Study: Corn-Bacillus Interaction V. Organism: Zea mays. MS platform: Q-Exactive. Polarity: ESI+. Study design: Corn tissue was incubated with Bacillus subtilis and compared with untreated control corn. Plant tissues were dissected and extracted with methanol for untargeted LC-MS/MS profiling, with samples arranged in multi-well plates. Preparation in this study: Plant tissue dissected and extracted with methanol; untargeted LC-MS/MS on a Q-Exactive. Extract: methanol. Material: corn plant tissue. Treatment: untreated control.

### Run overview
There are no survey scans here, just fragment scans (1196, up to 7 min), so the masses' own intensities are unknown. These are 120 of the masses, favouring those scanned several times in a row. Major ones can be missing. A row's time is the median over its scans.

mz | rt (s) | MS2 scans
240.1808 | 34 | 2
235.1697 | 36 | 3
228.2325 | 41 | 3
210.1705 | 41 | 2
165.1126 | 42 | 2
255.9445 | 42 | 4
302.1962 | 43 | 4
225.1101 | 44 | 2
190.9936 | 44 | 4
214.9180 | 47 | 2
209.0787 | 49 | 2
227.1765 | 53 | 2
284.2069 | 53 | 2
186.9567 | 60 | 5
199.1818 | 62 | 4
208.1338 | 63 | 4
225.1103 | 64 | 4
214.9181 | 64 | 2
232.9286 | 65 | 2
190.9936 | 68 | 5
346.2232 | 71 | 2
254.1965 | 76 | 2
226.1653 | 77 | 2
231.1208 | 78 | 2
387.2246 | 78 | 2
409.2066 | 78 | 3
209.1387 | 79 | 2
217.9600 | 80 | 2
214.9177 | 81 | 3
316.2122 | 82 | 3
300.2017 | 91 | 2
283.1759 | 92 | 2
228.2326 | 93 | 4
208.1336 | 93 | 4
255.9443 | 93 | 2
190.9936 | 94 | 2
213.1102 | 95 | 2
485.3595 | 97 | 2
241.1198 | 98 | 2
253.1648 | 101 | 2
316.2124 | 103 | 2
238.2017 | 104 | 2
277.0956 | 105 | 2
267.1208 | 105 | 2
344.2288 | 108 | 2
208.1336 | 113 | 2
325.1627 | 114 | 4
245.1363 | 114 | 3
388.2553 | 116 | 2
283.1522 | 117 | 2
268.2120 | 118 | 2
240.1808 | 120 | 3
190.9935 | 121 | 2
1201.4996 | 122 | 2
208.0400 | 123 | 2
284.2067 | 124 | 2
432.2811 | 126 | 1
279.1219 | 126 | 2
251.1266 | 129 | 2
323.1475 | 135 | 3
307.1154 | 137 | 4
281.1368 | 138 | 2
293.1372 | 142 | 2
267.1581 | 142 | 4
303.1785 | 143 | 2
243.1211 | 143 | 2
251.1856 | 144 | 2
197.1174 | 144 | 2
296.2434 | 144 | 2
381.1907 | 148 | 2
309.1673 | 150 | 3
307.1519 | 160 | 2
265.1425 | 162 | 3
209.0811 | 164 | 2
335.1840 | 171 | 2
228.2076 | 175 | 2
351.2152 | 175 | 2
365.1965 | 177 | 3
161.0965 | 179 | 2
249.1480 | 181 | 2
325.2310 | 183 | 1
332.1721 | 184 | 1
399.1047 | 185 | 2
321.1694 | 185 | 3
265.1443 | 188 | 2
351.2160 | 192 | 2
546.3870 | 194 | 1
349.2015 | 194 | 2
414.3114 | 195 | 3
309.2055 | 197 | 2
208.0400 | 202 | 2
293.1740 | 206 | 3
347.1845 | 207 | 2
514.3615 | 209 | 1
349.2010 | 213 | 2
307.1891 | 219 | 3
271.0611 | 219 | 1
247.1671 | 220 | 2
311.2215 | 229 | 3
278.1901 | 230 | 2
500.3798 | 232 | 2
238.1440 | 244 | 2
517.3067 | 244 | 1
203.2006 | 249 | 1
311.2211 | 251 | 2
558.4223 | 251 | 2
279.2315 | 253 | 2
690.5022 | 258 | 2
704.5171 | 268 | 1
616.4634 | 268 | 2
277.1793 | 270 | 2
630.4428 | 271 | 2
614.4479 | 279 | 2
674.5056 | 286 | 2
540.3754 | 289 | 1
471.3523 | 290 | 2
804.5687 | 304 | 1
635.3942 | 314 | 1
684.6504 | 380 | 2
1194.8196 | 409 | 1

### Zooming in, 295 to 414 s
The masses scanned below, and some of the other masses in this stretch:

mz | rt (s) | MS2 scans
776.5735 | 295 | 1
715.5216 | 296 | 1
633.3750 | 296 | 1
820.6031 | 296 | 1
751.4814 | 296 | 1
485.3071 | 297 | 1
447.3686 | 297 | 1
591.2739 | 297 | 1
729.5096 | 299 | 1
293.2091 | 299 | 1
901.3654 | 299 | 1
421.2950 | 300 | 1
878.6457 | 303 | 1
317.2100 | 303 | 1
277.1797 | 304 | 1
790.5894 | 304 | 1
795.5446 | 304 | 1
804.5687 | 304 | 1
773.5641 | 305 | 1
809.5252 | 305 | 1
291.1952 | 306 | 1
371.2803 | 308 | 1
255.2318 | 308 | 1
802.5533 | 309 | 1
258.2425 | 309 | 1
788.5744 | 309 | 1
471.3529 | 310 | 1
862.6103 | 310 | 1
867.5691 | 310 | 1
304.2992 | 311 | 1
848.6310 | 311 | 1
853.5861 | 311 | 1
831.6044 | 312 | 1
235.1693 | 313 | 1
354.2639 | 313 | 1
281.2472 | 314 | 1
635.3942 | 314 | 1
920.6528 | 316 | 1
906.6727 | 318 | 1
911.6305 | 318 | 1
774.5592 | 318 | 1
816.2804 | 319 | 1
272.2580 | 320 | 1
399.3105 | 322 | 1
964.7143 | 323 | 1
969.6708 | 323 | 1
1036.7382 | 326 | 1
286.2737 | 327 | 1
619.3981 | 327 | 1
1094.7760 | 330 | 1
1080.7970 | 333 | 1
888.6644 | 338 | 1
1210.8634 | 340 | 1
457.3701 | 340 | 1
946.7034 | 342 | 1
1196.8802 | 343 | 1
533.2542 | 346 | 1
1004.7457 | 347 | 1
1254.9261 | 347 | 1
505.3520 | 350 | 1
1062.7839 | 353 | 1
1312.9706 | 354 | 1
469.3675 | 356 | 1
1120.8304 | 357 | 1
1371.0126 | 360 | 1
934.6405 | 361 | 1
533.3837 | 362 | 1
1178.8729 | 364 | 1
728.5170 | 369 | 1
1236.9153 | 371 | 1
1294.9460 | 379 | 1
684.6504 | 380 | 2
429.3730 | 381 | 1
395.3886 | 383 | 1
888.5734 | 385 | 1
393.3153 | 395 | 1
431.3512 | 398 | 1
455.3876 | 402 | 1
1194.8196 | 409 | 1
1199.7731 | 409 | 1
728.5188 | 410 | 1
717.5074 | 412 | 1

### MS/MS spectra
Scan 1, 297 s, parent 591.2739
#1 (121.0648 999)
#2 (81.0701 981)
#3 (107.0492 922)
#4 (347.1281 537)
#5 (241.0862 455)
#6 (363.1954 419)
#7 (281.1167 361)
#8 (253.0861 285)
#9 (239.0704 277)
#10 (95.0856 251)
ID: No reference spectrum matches. No confident formula. By mass alone: 107.0492 C7H7O+, 95.0856 C7H11+, 81.0701 C6H9+.

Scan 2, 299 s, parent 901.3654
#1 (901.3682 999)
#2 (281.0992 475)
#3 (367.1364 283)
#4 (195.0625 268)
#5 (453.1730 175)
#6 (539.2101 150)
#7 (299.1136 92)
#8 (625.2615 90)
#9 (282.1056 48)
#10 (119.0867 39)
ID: Assigned ions: 453.1730 C20H30NaO10+, 367.1364 C16H24NaO8+, 299.1136 C14H19O7+, 281.0992 C12H18NaO6+, 195.0625 C8H12NaO4+. [M+Na]+ of C40H62O21, probably CC(O)CC(=O)OC(C)CC(=O)OC(C)CC(=O)OC(C)CC(=O)OC(C)CC(=O)OC(C)CC(=O)OC(C)CC(=O)OC(C)CC(=O)OC(C)CC(=O)OC(C)CC(=O)O. Estimated probability 0.74. Class: Carboxylic acids and derivatives.
Ranked candidates for C40H62O21 [M+Na]+:
CC(O)CC(=O)OC(C)CC(=O)OC(C)CC(=O)OC(C)CC(=O)OC(C)CC(=O)OC(C)CC(=O)OC(C)CC(=O)OC(C)CC(=O)OC(C)CC(=O)OC(C)CC(=O)O: 0.74
none of these: 0.26

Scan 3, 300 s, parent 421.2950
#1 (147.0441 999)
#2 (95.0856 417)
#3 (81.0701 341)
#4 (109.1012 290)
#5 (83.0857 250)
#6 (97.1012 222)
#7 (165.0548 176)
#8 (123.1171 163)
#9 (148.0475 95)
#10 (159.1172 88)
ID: Peaks explained: 147.0441 C9H7O2+, 95.0856 C7H11+, 81.0701 C6H9+. Likely formula C25H40O5 ([M+H]+, ion C25H41O5+). Estimated probability 0.92.

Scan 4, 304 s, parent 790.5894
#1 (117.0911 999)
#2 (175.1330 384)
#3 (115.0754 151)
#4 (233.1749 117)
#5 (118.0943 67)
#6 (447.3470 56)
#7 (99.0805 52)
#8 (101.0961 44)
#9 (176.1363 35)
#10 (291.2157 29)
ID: Peaks explained: 175.1330 C9H19O3+, 117.0911 C6H13O2+. [M+NH4]+ of C39H80O14, probably CC(O)COC(C)COC(C)COC(C)COC(C)COC(C)COC(C)COC(C)COC(C)COC(C)COC(C)COC(C)COC(C)CO. Estimated probability 0.76. Class: Organooxygen compounds.
Ranked candidates for C39H80O14 [M+NH4]+:
CC(O)COC(C)COC(C)COC(C)COC(C)COC(C)COC(C)COC(C)COC(C)COC(C)COC(C)COC(C)COC(C)CO: 0.76
none of these: 0.24

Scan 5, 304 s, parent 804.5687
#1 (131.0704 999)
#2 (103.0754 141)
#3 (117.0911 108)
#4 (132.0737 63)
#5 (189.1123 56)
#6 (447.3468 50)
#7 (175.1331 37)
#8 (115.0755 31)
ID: Assigned ions: 189.1123 C9H17O4+, 131.0704 C6H11O3+, 117.0911 C6H13O2+, 103.0754 C5H11O2+. Likely formula C39H78O15 ([M+NH4]+, ion C39H82NO15+). Estimated probability 0.77.
Ranked candidates for C39H78O15 [M+NH4]+:
CC(O)COC(C)COC(C)COC(C)COC(C)COC(C)COC(C)COC(C)COC(C)COC(C)COC(C)COC(C)COC(C)C(=O)O (in silico): 0.07
CC(O)COC(C)COC(C)COC(C)COC(C)COC(C)COC(C)COC(C)COC(C)COC(C)COC(C)COC(C)COCCC(=O)O: 0.06
none of these: 0.87

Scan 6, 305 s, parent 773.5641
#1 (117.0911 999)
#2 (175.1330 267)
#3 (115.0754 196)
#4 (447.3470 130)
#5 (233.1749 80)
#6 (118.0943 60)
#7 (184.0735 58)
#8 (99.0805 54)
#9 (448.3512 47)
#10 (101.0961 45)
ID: Appears at about the same time as scan 4, and together they fit one molecule, C39H80O14, as [M+NH4]+ there and [M+H]+ here. [M+H]+ of C39H80O14; best candidate, uncertain: CC(O)COC(C)COC(C)COC(C)COC(C)COC(C)COC(C)COC(C)COC(C)COC(C)COC(C)COC(C)COC(C)CO. Estimated probability 0.65. Class: Organooxygen compounds.
Ranked candidates for C39H80O14 [M+H]+:
CC(O)COC(C)COC(C)COC(C)COC(C)COC(C)COC(C)COC(C)COC(C)COC(C)COC(C)COC(C)COC(C)CO: 0.65
none of these: 0.35

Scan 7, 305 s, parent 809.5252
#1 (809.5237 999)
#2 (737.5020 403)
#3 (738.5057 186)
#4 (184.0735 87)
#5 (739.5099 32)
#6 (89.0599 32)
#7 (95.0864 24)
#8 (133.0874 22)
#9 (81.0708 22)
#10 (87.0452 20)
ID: Elutes with scan 5, and the two masses fit one molecule, C39H78O15, as [M+NH4]+ there and [M+Na]+ here. That would make the ion C39H78NaO15+.

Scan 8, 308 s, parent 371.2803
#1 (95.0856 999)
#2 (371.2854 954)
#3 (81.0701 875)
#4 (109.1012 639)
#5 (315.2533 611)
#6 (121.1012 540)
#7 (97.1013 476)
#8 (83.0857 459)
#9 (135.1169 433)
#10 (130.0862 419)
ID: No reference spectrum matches. No confident formula. By mass alone: 121.1012 C9H13+, 109.1012 C8H13+, 97.1013 C7H13+, 95.0856 C7H11+, 81.0701 C6H9+.

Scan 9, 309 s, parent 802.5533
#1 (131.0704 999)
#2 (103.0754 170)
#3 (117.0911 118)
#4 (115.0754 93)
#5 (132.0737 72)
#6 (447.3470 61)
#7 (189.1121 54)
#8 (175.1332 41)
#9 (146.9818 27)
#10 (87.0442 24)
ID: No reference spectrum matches. No confident formula. By mass alone: 131.0704 C6H11O3+, 117.0911 C6H13O2+, 115.0754 C6H11O2+.

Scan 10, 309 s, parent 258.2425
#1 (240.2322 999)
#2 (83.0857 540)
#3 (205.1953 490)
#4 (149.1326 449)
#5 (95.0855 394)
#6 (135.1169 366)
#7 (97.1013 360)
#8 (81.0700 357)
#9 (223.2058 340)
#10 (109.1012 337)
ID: Composition C15H32NO2+; not identified further. Estimated probability 1.00.

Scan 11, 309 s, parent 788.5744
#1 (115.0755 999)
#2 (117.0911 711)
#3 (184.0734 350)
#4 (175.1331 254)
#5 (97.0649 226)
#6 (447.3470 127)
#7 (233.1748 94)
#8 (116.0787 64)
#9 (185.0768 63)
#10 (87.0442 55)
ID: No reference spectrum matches. No confident formula. By mass alone: 117.0911 C6H13O2+, 115.0755 C6H11O2+, 97.0649 C6H9O+, 87.0442 C4H7O2+.

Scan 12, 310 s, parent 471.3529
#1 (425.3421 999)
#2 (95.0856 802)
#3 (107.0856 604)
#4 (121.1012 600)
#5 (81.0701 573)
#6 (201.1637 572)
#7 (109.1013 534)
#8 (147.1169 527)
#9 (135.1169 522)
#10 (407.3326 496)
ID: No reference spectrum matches. No confident formula. By mass alone: 121.1012 C9H13+, 109.1013 C8H13+, 107.0856 C8H11+, 95.0856 C7H11+, 81.0701 C6H9+.

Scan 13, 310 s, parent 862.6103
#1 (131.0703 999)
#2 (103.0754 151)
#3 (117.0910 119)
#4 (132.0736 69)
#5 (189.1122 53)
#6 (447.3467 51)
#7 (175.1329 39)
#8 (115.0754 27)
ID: Fragments: 131.0703 C6H11O3+, 103.0754 C5H11O2+. Best ion formula, uncertain: C42H88NO16+. Estimated probability 0.57.
Ranked candidates for C42H84O16 [M+NH4]+:
CC(O)COC(C)COC(C)COC(C)COC(C)COC(C)COC(C)COC(C)COC(C)COC(C)COC(C)COC(C)COC(C)COC(C)C(=O)O (in silico): 0.08
CC(O)COC(C)COC(C)COC(C)COC(C)COC(C)COC(C)COC(C)COC(C)COC(C)COC(C)COC(C)COC(C)COCCC(=O)O: 0.05
none of these: 0.87

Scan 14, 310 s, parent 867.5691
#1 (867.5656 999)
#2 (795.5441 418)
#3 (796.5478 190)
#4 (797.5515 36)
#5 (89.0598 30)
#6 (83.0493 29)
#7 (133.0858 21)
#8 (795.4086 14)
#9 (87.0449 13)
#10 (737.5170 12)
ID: Best ion formula, uncertain: C43H84N2O13P+. This ion alone may not settle the call.

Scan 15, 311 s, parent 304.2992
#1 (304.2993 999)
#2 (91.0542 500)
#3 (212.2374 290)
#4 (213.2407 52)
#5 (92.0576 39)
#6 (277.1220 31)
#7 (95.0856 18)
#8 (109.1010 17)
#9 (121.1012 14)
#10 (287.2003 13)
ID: Assigned ions: 212.2374 C14H30N+, 91.0542 C7H7+. [M]+ of C21H38N; probably Benzododecinium, CCCCCCCCCCCC[N+](C)(C)Cc1ccccc1 or a near isomer. Estimated probability 0.78. Class: Benzene and substituted derivatives.

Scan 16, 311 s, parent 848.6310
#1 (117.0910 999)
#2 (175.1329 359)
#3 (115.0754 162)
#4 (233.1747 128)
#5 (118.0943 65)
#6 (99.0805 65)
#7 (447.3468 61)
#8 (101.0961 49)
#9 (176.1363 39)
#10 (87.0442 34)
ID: Assigned product ions: 175.1329 C9H19O3+, 117.0910 C6H13O2+. [M+NH4]+ of C42H86O15, probably CC(O)COC(C)COC(C)COC(C)COC(C)COC(C)COC(C)COC(C)COC(C)COC(C)COC(C)COC(C)COC(C)COC(C)CO. Estimated probability 0.78. Class: Organooxygen compounds.
Ranked candidates for C42H86O15 [M+NH4]+:
CC(O)COC(C)COC(C)COC(C)COC(C)COC(C)COC(C)COC(C)COC(C)COC(C)COC(C)COC(C)COC(C)COC(C)CO: 0.78
none of these: 0.22

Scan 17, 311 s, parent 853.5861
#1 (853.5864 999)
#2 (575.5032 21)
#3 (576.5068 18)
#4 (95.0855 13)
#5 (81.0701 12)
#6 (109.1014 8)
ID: Elutes with scan 16, and the two masses fit one molecule, C42H86O15, as [M+NH4]+ there and [M+Na]+ here. The ion is then C42H86NaO15+.

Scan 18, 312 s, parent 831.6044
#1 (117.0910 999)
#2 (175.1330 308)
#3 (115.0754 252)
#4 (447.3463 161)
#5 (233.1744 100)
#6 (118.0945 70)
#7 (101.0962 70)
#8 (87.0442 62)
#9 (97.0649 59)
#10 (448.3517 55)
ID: Appears at about the same time as scan 16, and together they fit one molecule, C42H86O15, as [M+NH4]+ there and [M+H]+ here. Fragment formulas: 175.1330 C9H19O3+, 117.0910 C6H13O2+, 115.0754 C6H11O2+. [M+H]+ of C42H86O15, probably CC(O)COC(C)COC(C)COC(C)COC(C)COC(C)COC(C)COC(C)COC(C)COC(C)COC(C)COC(C)COC(C)COC(C)CO. Estimated probability 0.75. Class: Organooxygen compounds.
Ranked candidates for C42H86O15 [M+H]+:
CC(O)COC(C)COC(C)COC(C)COC(C)COC(C)COC(C)COC(C)COC(C)COC(C)COC(C)COC(C)COC(C)COC(C)CO: 0.75
none of these: 0.25

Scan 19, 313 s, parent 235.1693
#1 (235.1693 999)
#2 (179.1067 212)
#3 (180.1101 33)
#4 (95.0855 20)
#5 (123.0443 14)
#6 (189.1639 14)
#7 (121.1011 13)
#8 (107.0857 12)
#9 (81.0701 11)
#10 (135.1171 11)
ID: Fragment formulas: 179.1067 C11H15O2+, 95.0855 C7H11+. [M+H]+ of C15H22O2, probably 3,5-Ditert-butyl-4-hydroxybenzaldehyde, CC(C)(C)c1cc(C=O)cc(C(C)(C)C)c1O. Estimated probability 0.86.
Ranked candidates for C15H22O2 [M+H]+:
3,5-Ditert-butyl-4-hydroxybenzaldehyde, CC(C)(C)c1cc(C=O)cc(C(C)(C)C)c1O: 0.86
3,5-Di-tert-butylsalicylaldehyde, CC(C)(C)c1cc(C=O)c(O)c(C(C)(C)C)c1: 0.05
none of these: 0.09

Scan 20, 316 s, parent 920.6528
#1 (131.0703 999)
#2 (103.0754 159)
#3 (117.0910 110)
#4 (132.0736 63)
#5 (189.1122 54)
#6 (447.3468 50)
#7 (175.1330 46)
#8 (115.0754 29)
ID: Fragments: 131.0703 C6H11O3+, 117.0910 C6H13O2+, 103.0754 C5H11O2+. Best ion formula, uncertain: C45H94NO17+. Estimated probability 0.66.
Ranked candidates for C45H90O17 [M+NH4]+:
CC(O)COC(C)COC(C)COC(C)COC(C)COC(C)COC(C)COC(C)COC(C)COC(C)COC(C)COC(C)COC(C)COC(C)COC(C)C(=O)O (in silico): 0.12
CC(O)COC(C)COC(C)COC(C)COC(C)COC(C)COC(C)COC(C)COC(C)COC(C)COC(C)COC(C)COC(C)COC(C)COCCC(=O)O: 0.05
none of these: 0.83

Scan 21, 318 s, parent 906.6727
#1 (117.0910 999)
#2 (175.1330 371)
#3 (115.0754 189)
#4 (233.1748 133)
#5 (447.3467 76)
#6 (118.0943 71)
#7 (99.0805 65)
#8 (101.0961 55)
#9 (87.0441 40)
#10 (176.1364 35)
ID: Fragments: 175.1330 C9H19O3+, 117.0910 C6H13O2+, 115.0754 C6H11O2+. [M+NH4]+ of C45H92O16, probably CC(O)COC(C)COC(C)COC(C)COC(C)COC(C)COC(C)COC(C)COC(C)COC(C)COC(C)COC(C)COC(C)COC(C)COC(C)CO. Estimated probability 0.77. Class: Organooxygen compounds.
Ranked candidates for C45H92O16 [M+NH4]+:
CC(O)COC(C)COC(C)COC(C)COC(C)COC(C)COC(C)COC(C)COC(C)COC(C)COC(C)COC(C)COC(C)COC(C)COC(C)CO: 0.77
none of these: 0.23

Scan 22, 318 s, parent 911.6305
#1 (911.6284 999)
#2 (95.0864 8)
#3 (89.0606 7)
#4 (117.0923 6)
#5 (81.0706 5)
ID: Comes out with scan 21, and together they fit one molecule, C45H92O16, as [M+NH4]+ there and [M+Na]+ here. [M+Na]+ of C45H92O16, probably CC(O)COC(C)COC(C)COC(C)COC(C)COC(C)COC(C)COC(C)COC(C)COC(C)COC(C)COC(C)COC(C)COC(C)COC(C)CO. Estimated probability 0.72. Class: Organooxygen compounds. This ion alone may not settle the call.

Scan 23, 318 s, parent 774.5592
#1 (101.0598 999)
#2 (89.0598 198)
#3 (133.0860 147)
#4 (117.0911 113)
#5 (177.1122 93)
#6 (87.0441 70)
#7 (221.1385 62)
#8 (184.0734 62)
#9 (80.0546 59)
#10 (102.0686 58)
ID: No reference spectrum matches. No confident formula. By mass alone: 101.0598 C5H9O2+, 89.0598 C4H9O2+, 87.0441 C4H7O2+.

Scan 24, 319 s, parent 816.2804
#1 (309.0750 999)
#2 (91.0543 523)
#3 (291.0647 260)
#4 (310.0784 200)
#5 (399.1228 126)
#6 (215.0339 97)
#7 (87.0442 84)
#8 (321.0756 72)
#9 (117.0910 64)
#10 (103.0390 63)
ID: Assigned product ions: 309.0750 C18H13O5+, 291.0647 C18H11O4+, 91.0543 C7H7+. Best ion formula, uncertain: C50H42NO10+. Estimated probability 0.67.
Ranked candidates for C50H38O10 [M+NH4]+:
O=C(Cc1ccccc1)Oc1c(OC(=O)Cc2ccccc2)c(-c2ccc(O)cc2)c(OC(=O)Cc2ccccc2)c(OC(=O)Cc2ccccc2)c1-c1ccc(O)cc1: 0.45
none of these: 0.55

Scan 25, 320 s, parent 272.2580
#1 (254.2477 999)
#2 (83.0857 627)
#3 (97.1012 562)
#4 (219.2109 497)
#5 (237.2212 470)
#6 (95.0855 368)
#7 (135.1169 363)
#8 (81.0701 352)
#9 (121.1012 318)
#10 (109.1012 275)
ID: Assigned ions: 254.2477 C16H32NO+, 83.0857 C6H11+. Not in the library, but it fragments like 16-hydroxypalmitic acid (O=C(O)CCCCCCCCCCCCCCCO) offset by -0.9840 = +HN -O. 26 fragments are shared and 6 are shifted. So [M+H]+ of C16H33NO2. Treat the relationship as a lead only.

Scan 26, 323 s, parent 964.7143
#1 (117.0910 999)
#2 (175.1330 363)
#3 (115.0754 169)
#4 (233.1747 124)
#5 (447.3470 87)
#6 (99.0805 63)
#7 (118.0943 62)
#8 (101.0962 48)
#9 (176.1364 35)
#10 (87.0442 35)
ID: Peaks explained: 175.1330 C9H19O3+, 117.0910 C6H13O2+. [M+NH4]+ of C48H98O17, probably CC(O)COC(C)COC(C)COC(C)COC(C)COC(C)COC(C)COC(C)COC(C)COC(C)COC(C)COC(C)COC(C)COC(C)COC(C)COC(C)CO. Estimated probability 0.75. Class: Organooxygen compounds.
Ranked candidates for C48H98O17 [M+NH4]+:
CC(O)COC(C)COC(C)COC(C)COC(C)COC(C)COC(C)COC(C)COC(C)COC(C)COC(C)COC(C)COC(C)COC(C)COC(C)COC(C)CO: 0.75
none of these: 0.25

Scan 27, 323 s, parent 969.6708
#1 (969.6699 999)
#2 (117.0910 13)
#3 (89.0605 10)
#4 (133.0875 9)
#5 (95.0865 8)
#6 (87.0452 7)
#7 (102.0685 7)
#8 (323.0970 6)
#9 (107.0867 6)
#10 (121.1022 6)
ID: Elutes with scan 26, and the two masses fit one molecule, C48H98O17, as [M+NH4]+ there and [M+Na]+ here. The ion is then C48H98NaO17+.
Ranked candidates for C48H98O17 [M+Na]+:
CCCCCCCCCCCCCCCCOCCOCCOCCOCCOCCOCCOCCOCCOCCOCCOCCOCCOCCOCCOCCOCCO: 0.34
none of these: 0.66

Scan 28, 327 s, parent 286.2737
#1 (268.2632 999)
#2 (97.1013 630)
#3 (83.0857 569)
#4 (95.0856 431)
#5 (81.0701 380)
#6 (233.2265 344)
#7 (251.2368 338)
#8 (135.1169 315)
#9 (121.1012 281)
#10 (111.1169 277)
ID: Fragment formulas: 268.2632 C17H34NO+, 97.1013 C7H13+. Composition C17H36NO2+; not identified further. Estimated probability 1.00. Class: Fatty Acyls.

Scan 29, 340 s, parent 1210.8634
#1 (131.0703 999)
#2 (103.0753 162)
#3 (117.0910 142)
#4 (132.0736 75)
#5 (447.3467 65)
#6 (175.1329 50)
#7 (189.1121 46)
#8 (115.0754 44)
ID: Best ion formula, uncertain: C60H124NO22+. This ion alone may not settle the call. Estimated probability 0.70.

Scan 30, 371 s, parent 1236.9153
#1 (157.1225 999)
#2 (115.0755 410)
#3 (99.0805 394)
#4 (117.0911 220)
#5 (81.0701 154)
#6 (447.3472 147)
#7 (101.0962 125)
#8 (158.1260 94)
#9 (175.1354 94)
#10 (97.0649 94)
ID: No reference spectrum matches. No confident formula. By mass alone: 157.1225 C9H17O2+, 117.0911 C6H13O2+, 115.0755 C6H11O2+, 101.0962 C6H13O+, 81.0701 C6H9+.

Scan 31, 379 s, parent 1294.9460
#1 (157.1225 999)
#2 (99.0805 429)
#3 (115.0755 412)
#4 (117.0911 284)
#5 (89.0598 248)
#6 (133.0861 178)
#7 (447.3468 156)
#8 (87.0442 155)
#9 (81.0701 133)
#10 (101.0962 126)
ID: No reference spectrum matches. No confident formula. By mass alone: 157.1225 C9H17O2+, 117.0911 C6H13O2+, 115.0755 C6H11O2+, 99.0805 C6H11O+, 89.0598 C4H9O2+.

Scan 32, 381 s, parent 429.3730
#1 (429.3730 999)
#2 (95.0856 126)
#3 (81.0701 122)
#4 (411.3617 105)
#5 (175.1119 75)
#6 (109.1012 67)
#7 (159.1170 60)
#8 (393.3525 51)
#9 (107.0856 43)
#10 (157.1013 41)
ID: Assigned ions: 411.3617 C29H47O+, 175.1119 C12H15O+, 159.1170 C12H15+, 109.1012 C8H13+, 95.0856 C7H11+, 81.0701 C6H9+. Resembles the [M+H]+ spectrum of 7-Oxocholesterol (CC(C)CCCC(C)C1CCC2C3C(=O)C=C4CC(O)CCC4(C)C3CCC12C, m/z 401.3414); the precursor differs by +C2H4. (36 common, 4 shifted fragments) Ion C29H49O2+, neutral C29H48O2. The formula is firmer than the structure.

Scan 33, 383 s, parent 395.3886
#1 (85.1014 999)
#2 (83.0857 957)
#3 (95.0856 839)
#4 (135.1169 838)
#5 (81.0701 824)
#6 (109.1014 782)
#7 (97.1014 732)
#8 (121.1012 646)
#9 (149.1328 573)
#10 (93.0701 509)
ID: Fragment formulas: 135.1169 C10H15+, 109.1014 C8H13+, 95.0856 C7H11+, 85.1014 C6H13+, 83.0857 C6H11+, 81.0701 C6H9+. Composition C26H51O2+; not identified further. Estimated probability 0.93. Class: Fatty Acyls.

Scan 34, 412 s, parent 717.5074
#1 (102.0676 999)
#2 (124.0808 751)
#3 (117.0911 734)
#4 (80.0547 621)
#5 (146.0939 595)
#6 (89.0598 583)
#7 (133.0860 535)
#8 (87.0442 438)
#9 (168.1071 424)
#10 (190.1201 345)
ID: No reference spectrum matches. No confident formula. By mass alone: 133.0860 C6H13O3+, 89.0598 C4H9O2+, 87.0442 C4H7O2+.

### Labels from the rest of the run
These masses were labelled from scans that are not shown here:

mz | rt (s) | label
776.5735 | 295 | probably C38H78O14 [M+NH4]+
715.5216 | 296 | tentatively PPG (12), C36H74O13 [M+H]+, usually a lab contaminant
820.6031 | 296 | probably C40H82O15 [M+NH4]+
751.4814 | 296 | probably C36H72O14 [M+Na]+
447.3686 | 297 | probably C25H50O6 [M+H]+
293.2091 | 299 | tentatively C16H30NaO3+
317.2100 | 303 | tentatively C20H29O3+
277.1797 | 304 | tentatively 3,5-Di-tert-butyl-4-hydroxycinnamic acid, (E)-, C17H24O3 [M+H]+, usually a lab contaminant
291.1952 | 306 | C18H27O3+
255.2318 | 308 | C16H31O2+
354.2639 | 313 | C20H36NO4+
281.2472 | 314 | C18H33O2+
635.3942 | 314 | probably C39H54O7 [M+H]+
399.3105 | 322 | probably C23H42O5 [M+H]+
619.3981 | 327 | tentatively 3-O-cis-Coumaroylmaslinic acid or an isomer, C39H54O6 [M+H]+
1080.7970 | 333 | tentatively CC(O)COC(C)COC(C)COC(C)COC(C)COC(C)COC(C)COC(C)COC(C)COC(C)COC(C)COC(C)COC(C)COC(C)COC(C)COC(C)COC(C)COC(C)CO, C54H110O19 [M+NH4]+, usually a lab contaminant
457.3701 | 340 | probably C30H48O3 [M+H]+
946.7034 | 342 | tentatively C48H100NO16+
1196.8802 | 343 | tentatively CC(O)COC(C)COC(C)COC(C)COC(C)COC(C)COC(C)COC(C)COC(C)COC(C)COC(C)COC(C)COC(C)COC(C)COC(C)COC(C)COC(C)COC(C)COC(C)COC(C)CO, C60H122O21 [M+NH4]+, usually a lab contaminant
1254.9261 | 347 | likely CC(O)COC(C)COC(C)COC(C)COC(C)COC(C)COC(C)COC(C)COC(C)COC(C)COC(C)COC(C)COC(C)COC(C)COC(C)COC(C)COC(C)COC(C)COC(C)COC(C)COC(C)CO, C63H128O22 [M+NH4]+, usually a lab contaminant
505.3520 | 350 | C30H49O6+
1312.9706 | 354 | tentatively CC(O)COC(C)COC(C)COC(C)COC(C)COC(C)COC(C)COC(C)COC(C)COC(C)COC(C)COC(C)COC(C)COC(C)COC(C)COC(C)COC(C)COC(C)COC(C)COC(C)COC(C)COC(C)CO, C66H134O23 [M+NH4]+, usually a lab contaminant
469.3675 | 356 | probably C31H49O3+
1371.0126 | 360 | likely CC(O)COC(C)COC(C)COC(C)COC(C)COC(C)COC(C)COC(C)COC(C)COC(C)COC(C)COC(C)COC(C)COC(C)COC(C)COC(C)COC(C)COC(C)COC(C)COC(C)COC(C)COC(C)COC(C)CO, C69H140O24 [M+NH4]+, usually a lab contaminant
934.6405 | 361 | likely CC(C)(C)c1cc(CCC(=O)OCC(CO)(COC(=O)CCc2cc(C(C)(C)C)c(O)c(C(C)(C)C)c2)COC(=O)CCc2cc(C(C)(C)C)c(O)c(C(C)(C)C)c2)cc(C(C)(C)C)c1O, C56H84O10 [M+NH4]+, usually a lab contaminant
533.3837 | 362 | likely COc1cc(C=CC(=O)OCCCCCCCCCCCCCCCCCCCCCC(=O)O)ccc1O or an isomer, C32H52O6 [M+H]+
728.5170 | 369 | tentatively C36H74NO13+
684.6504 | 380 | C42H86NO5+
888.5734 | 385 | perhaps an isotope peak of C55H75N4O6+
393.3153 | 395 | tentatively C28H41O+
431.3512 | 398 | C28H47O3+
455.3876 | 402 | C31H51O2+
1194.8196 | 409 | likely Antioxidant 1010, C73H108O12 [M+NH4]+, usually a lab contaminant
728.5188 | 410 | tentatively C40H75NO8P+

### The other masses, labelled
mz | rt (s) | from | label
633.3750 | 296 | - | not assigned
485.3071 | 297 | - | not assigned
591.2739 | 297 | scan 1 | not assigned
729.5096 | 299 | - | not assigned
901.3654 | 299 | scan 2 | likely CC(O)CC(=O)OC(C)CC(=O)OC(C)CC(=O)OC(C)CC(=O)OC(C)CC(=O)OC(C)CC(=O)OC(C)CC(=O)OC(C)CC(=O)OC(C)CC(=O)OC(C)CC(=O)O, C40H62O21 [M+Na]+
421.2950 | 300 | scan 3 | probably C25H40O5 [M+H]+
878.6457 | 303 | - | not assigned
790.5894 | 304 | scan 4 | likely CC(O)COC(C)COC(C)COC(C)COC(C)COC(C)COC(C)COC(C)COC(C)COC(C)COC(C)COC(C)COC(C)CO, C39H80O14 [M+NH4]+, usually a lab contaminant
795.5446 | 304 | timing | probably [M+Na]+ of the molecule that gives 790.5894 (C39H80O14), usually a lab contaminant
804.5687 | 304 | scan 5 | probably C39H78O15 [M+NH4]+
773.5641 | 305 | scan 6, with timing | probably [M+H]+ of the molecule that gives 790.5894 (C39H80O14), usually a lab contaminant
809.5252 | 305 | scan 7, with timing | probably [M+Na]+ of the molecule that gives 804.5687 (C39H78O15)
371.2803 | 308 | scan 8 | not assigned
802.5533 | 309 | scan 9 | not assigned
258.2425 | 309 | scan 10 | C15H32NO2+
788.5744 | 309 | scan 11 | not assigned
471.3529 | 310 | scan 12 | not assigned
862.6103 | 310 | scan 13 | tentatively C42H88NO16+
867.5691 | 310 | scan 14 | tentatively C43H84N2O13P+
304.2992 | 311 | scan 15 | likely Benzododecinium or an isomer, C21H38N [M]+, usually a lab contaminant
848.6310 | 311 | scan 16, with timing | probably [M+NH4]+ of the molecule that gives 831.6044 (C42H86O15), usually a lab contaminant
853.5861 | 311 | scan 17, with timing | probably [M+Na]+ of the molecule that gives 831.6044 (C42H86O15), usually a lab contaminant
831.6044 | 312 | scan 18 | likely CC(O)COC(C)COC(C)COC(C)COC(C)COC(C)COC(C)COC(C)COC(C)COC(C)COC(C)COC(C)COC(C)COC(C)CO, C42H86O15 [M+H]+, usually a lab contaminant
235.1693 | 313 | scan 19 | likely 3,5-Ditert-butyl-4-hydroxybenzaldehyde, C15H22O2 [M+H]+, usually a lab contaminant
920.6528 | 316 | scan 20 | tentatively C45H94NO17+
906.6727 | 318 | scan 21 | likely CC(O)COC(C)COC(C)COC(C)COC(C)COC(C)COC(C)COC(C)COC(C)COC(C)COC(C)COC(C)COC(C)COC(C)COC(C)CO, C45H92O16 [M+NH4]+, usually a lab contaminant
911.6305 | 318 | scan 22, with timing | probably [M+Na]+ of the molecule that gives 906.6727 (C45H92O16), usually a lab contaminant
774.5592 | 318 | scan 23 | not assigned
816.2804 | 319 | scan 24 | tentatively C50H42NO10+
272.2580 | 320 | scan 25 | probably C16H33NO2 [M+H]+
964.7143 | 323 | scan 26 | likely CC(O)COC(C)COC(C)COC(C)COC(C)COC(C)COC(C)COC(C)COC(C)COC(C)COC(C)COC(C)COC(C)COC(C)COC(C)COC(C)CO, C48H98O17 [M+NH4]+, usually a lab contaminant
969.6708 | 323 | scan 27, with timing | probably [M+Na]+ of the molecule that gives 964.7143 (C48H98O17), usually a lab contaminant
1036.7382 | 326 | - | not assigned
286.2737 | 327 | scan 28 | C17H36NO2+
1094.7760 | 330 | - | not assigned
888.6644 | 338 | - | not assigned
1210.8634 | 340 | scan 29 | tentatively C60H124NO22+
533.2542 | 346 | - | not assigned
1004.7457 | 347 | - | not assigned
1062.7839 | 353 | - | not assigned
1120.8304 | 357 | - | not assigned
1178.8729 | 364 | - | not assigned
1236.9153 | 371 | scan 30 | not assigned
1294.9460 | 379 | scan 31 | not assigned
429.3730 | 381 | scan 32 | probably C29H48O2 [M+H]+
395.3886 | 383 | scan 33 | C26H51O2+
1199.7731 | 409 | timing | probably [M+Na]+ of the molecule that gives 1194.8196 (likely Antioxidant 1010), usually a lab contaminant
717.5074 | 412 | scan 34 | not assigned

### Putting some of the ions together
- At 304 s, 3 masses probably come from one molecule, likely CC(O)COC(C)COC(C)COC(C)COC(C)COC(C)COC(C)COC(C)COC(C)COC(C)COC(C)COC(C)COC(C)CO (C39H80O14), usually a lab contaminant: 790.5894 [M+NH4]+, 773.5641 [M+H]+ and 795.5446 [M+Na]+.
- At 304 s, 2 masses probably come from one molecule, C39H78O15: 804.5687 [M+NH4]+ and 809.5252 [M+Na]+.
- At 312 s, 3 masses probably come from one molecule, likely CC(O)COC(C)COC(C)COC(C)COC(C)COC(C)COC(C)COC(C)COC(C)COC(C)COC(C)COC(C)COC(C)COC(C)CO (C42H86O15), usually a lab contaminant: 831.6044 [M+H]+, 853.5861 [M+Na]+ and 848.6310 [M+NH4]+.
- At 318 s, 2 masses probably come from one molecule, likely CC(O)COC(C)COC(C)COC(C)COC(C)COC(C)COC(C)COC(C)COC(C)COC(C)COC(C)COC(C)COC(C)COC(C)COC(C)CO (C45H92O16), usually a lab contaminant: 906.6727 [M+NH4]+ and 911.6305 [M+Na]+.
- At 323 s, 2 masses probably come from one molecule, likely CC(O)COC(C)COC(C)COC(C)COC(C)COC(C)COC(C)COC(C)COC(C)COC(C)COC(C)COC(C)COC(C)COC(C)COC(C)COC(C)CO (C48H98O17), usually a lab contaminant: 964.7143 [M+NH4]+ and 969.6708 [M+Na]+.
- At 409 s, 2 masses probably come from one molecule, likely Antioxidant 1010 (C73H108O12), usually a lab contaminant: 1194.8196 [M+NH4]+ and 1199.7731 [M+Na]+.